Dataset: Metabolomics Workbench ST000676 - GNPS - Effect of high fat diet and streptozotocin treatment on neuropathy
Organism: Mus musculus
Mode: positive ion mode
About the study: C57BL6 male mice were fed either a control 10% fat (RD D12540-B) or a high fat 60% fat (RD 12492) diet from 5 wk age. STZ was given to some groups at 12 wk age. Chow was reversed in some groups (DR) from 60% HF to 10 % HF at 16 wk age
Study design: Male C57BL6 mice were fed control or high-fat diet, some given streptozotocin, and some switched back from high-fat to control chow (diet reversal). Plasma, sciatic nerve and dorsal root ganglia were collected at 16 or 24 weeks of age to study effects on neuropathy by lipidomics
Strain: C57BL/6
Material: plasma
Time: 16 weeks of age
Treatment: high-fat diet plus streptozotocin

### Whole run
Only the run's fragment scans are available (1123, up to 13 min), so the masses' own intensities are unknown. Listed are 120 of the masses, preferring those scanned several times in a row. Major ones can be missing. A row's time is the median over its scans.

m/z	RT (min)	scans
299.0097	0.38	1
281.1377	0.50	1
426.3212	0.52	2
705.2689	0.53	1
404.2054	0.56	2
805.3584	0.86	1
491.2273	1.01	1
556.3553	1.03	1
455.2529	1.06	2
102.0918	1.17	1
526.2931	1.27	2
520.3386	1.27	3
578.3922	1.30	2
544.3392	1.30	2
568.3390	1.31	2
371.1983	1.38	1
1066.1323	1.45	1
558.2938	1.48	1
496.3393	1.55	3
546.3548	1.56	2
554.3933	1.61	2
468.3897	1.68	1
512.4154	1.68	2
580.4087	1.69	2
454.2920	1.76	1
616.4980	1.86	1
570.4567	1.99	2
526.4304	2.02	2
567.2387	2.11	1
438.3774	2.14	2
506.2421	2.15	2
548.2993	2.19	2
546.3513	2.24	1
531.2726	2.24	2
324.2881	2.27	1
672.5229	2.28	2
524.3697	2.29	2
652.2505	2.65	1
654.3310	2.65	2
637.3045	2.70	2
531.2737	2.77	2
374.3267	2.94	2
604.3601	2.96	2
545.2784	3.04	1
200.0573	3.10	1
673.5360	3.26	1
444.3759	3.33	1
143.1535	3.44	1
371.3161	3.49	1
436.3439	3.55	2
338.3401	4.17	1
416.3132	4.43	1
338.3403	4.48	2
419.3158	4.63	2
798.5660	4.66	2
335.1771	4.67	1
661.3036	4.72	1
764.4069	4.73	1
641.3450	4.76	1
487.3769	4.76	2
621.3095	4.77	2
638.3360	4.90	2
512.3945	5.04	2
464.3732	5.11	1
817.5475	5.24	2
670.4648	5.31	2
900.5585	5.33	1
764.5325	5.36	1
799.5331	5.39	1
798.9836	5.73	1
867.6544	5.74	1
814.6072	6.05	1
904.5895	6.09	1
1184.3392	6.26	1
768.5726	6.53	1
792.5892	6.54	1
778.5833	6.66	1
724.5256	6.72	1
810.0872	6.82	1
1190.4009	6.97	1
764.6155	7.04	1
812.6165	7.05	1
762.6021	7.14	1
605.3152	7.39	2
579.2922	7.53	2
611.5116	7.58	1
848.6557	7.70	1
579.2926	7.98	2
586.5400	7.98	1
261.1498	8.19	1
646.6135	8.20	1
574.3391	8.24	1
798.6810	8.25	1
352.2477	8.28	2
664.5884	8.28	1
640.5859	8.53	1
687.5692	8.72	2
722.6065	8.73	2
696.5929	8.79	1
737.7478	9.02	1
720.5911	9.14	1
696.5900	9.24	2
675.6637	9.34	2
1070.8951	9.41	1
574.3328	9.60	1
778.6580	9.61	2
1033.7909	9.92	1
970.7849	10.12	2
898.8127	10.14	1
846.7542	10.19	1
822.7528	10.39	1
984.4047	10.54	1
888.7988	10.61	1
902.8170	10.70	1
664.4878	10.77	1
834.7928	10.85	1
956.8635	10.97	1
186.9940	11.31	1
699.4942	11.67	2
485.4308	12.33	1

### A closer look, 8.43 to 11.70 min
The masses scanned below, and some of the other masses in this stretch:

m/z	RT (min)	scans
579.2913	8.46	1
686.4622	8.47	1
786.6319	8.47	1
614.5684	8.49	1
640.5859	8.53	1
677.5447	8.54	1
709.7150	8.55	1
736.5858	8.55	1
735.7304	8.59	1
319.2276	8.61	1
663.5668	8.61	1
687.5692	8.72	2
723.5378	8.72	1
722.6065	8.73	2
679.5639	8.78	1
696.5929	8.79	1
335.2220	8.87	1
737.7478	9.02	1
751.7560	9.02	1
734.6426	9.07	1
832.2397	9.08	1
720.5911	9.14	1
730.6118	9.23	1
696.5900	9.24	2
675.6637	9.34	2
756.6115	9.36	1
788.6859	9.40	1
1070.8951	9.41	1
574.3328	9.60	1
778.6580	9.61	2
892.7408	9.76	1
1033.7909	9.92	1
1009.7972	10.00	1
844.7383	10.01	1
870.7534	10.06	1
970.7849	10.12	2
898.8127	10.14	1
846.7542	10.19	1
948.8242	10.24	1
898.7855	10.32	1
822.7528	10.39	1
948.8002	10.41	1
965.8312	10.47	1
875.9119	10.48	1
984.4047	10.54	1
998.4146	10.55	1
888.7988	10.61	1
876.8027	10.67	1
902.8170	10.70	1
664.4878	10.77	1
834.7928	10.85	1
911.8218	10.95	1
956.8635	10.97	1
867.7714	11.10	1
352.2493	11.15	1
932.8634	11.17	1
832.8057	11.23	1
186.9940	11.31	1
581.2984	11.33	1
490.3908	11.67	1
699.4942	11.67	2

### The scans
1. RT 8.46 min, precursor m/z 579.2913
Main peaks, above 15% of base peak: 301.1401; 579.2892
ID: Tentative composition C32H44NaO8+. This scan alone may not settle the call. (p = 0.85).
Peaks:
- 301.1401 C16H22NaO4+
- 579.2892 precursor

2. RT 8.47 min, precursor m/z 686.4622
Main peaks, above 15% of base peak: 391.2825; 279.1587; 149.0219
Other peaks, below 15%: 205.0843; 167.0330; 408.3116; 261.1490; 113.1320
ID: Tentative composition C40H64NO8+. Another ion of the same compound would help confirm this. (p = 0.62).
Peaks:
- 149.0219 C8H5O3+
- 167.0330 C8H7O4+
- 205.0843 C12H13O3+
- 279.1587 C16H23O4+
- 391.2825 C24H39O4+

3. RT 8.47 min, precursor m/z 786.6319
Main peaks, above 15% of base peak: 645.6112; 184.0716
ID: Tentative composition C45H89NO7P+. This scan alone may not settle the call. (p = 0.72).
Peaks:
- 184.0716 C5H15NO4P+

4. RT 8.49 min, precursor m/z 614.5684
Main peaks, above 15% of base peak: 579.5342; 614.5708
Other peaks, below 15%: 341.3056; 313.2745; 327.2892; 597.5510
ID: Ion C37H76NO5+, likely [M+NH4]+ of C37H72O5; structure open. (p = 0.89).
Peaks:
- 313.2745 C19H37O3+
- 327.2892 C20H39O3+
- 341.3056 C21H41O3+
- 579.5342 C37H71O4+
- 614.5708 precursor

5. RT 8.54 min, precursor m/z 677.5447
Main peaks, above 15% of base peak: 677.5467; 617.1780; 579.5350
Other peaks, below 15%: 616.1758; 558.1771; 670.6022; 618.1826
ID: Tentative composition C43H74NaO4+. Another ion of the same compound would help confirm this.

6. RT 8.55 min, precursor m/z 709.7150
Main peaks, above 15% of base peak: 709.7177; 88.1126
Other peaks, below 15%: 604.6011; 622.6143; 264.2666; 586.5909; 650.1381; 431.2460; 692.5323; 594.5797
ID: Small ions: 88.1126 C5H14N+. Candidate ion formulas, none certain: C45H93N2O3+, score 0.14. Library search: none.

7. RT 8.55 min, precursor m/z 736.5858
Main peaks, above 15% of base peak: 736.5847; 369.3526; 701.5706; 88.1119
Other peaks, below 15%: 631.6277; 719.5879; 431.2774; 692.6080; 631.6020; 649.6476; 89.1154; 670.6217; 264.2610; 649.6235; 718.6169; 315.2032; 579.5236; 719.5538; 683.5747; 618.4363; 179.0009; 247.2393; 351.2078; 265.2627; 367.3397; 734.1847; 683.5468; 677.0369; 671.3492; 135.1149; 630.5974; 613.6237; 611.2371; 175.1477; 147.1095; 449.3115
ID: Tentative composition C47H78NO5+. (p = 0.62).
Peaks:
- 351.2078 C27H27+
- 369.3526 C27H45+
- 431.2774 C26H39O5+
- 719.5538 C47H75O5+
- 736.5847 precursor

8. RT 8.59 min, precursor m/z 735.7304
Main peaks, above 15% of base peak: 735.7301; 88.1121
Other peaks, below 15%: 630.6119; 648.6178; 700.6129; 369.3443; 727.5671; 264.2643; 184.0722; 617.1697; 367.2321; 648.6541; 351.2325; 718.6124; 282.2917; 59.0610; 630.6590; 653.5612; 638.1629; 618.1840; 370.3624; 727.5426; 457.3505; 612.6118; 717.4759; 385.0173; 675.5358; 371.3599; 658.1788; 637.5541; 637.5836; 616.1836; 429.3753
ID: Small ions: 88.1121 C5H14N+, 59.0610 C2H7N2+. No confident formula. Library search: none.

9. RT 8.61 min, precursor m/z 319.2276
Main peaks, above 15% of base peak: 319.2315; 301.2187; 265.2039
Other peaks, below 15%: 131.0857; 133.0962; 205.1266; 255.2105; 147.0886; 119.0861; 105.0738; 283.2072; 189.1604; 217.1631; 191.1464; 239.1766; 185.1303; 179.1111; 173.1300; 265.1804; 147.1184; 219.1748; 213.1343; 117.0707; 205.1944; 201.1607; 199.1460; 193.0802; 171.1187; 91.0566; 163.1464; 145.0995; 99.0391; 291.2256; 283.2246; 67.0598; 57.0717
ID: Mass differences fit H2O to 301.2187, 2 H2O to 283.2072, CH2O2 + H2O to 255.2105. Small ions: 131.0857 C10H11+, 119.0861 C9H11+, 117.0707 C9H9+. No confident formula. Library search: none.

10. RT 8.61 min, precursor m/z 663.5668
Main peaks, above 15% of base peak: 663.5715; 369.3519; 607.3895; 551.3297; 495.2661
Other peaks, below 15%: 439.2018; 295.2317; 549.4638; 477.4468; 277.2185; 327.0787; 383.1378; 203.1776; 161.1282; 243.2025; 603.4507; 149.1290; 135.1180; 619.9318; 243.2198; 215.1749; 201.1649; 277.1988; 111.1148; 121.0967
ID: Ion C45H75O3+, likely [M+H]+ of C45H74O3; structure open.

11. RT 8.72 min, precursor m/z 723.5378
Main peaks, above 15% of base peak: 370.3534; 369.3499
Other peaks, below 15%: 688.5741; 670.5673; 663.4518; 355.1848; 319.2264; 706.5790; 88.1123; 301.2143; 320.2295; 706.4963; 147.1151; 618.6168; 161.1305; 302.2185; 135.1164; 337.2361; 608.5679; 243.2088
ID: Tentative composition C47H72NaO4+. Another ion of the same compound would help confirm this. (p = 0.50).
Peaks:
- 355.1848 C20H28NaO4+

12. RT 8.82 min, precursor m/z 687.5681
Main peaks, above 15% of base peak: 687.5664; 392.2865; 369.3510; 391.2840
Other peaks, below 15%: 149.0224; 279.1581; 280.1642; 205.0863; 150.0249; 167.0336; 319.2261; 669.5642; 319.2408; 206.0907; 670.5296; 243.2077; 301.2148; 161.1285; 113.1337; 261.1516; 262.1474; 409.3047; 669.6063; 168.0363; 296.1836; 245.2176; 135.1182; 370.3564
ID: Tentative composition C47H75O3+. This scan alone may not settle the call.

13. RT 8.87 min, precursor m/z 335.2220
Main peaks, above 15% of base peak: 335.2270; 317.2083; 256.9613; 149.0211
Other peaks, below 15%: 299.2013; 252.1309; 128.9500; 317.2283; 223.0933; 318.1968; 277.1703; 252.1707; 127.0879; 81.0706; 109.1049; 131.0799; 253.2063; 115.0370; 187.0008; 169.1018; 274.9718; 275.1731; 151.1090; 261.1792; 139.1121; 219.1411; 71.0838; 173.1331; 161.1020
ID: Tentative composition C20H31O4+.

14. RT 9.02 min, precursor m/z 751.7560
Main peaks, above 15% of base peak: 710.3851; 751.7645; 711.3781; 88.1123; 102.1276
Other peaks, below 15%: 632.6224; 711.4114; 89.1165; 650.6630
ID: Small ions: 102.1276 C6H16N+, 88.1123 C5H14N+. No confident formula. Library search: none.

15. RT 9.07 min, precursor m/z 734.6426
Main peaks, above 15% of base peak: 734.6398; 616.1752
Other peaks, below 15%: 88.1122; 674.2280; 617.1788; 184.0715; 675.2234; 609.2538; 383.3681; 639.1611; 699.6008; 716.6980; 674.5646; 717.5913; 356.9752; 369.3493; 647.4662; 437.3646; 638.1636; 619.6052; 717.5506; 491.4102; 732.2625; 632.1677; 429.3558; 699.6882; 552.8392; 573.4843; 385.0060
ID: Tentative composition C49H84NO3+. This scan alone may not settle the call.

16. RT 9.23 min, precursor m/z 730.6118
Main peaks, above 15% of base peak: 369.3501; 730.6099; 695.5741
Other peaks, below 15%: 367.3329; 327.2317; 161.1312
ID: Probably CE 22:6;O, C49H76O3, as [M+NH4]+. (p = 0.85).
Peaks:
- 327.2317 C22H31O2+
- 367.3329 C27H43+
- 369.3501 C27H45+
- 695.5741 C49H75O2+
- 730.6099 precursor

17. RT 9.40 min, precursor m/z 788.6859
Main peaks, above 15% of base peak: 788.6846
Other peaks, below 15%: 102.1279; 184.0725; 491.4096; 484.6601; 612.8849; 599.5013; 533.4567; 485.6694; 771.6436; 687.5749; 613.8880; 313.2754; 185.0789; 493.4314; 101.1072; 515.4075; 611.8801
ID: Small ions: 102.1279 C6H16N+, 101.1072 C5H13N2+. No confident formula. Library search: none.

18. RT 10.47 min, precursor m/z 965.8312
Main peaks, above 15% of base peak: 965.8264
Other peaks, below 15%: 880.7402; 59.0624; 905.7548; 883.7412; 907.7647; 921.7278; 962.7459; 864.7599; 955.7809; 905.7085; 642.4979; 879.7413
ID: Tentative composition C61H109N2O6+. Another ion of the same compound would help confirm this. (p = 0.88).
Peaks:
- 864.7599 C60H98NO2+
- 879.7413 C57H99O6+
- 880.7402 C56H98NO6+
- 905.7548 C59H101O6+
- 965.8264 precursor

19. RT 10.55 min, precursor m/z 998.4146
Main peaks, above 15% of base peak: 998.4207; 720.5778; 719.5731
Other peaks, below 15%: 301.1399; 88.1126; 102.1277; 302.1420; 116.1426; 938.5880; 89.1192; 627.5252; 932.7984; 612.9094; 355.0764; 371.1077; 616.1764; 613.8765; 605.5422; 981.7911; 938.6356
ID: Small ions: 102.1277 C6H16N+, 88.1126 C5H14N+. No confident formula. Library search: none.

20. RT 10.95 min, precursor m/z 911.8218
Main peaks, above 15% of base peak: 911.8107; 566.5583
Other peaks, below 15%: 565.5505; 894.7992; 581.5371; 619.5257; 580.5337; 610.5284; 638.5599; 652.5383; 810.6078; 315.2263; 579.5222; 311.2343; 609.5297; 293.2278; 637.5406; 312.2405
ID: Tentative composition C59H108NO5+.

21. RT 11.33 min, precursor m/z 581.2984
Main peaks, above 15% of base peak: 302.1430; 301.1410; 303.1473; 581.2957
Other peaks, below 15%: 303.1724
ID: Tentative composition C32H44NaO8+. The selected precursor is its M+2 isotope peak.

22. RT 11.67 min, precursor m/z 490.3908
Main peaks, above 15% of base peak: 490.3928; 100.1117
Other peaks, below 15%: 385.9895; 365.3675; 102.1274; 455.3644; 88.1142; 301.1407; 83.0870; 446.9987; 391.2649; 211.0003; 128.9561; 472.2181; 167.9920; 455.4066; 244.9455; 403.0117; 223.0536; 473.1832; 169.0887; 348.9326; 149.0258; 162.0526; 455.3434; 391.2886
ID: Small ions: 102.1274 C6H16N+, 100.1117 C6H14N+. Candidate ion formulas, none certain: C30H52NO4+, score 0.15. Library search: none.

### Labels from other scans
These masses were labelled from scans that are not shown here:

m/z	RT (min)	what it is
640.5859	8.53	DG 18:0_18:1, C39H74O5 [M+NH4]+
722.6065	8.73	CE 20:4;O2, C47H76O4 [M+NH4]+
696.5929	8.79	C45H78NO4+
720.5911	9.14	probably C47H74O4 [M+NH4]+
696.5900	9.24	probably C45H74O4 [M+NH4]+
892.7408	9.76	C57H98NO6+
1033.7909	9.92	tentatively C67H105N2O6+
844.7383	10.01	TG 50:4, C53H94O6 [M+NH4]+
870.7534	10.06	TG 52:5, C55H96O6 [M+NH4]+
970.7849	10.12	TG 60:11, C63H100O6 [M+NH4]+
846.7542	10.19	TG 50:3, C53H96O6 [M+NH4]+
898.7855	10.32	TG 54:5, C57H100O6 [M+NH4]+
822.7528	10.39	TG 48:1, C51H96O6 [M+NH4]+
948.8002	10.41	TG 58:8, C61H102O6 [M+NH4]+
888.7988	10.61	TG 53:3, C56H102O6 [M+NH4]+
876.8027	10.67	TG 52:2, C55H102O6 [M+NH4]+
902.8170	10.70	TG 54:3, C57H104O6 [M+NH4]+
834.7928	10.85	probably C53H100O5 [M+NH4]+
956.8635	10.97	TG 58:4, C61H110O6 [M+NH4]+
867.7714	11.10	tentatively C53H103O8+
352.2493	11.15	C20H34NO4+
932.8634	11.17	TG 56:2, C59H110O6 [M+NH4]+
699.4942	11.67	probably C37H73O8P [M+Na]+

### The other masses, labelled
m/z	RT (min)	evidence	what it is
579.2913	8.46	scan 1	tentatively C32H44NaO8+
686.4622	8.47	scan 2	tentatively C40H64NO8+
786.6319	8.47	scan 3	tentatively C45H89NO7P+
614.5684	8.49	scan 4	probably C37H72O5 [M+NH4]+
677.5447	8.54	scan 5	tentatively C43H74NaO4+
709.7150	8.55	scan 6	not assigned
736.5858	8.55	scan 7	tentatively C47H78NO5+
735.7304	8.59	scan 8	not assigned
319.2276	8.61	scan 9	not assigned
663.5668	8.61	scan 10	probably C45H74O3 [M+H]+
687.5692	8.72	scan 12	tentatively C47H75O3+
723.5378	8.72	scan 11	tentatively C47H72NaO4+
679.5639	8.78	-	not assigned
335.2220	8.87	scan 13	tentatively C20H31O4+
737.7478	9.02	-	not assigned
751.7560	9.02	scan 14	not assigned
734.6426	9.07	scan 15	tentatively C49H84NO3+
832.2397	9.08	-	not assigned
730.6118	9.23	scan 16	likely CE 22:6;O, C49H76O3 [M+NH4]+
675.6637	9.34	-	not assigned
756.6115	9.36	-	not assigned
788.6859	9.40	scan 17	not assigned
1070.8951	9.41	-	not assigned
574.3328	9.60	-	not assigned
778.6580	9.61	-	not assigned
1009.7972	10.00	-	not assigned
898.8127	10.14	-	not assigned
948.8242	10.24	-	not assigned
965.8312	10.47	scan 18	tentatively C61H109N2O6+
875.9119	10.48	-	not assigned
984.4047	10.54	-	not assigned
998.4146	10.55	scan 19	not assigned
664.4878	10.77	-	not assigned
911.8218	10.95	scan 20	perhaps an isotope peak of C59H108NO5+
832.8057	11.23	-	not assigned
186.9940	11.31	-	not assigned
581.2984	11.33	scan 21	perhaps an isotope peak of C32H44NaO8+
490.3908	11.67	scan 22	not assigned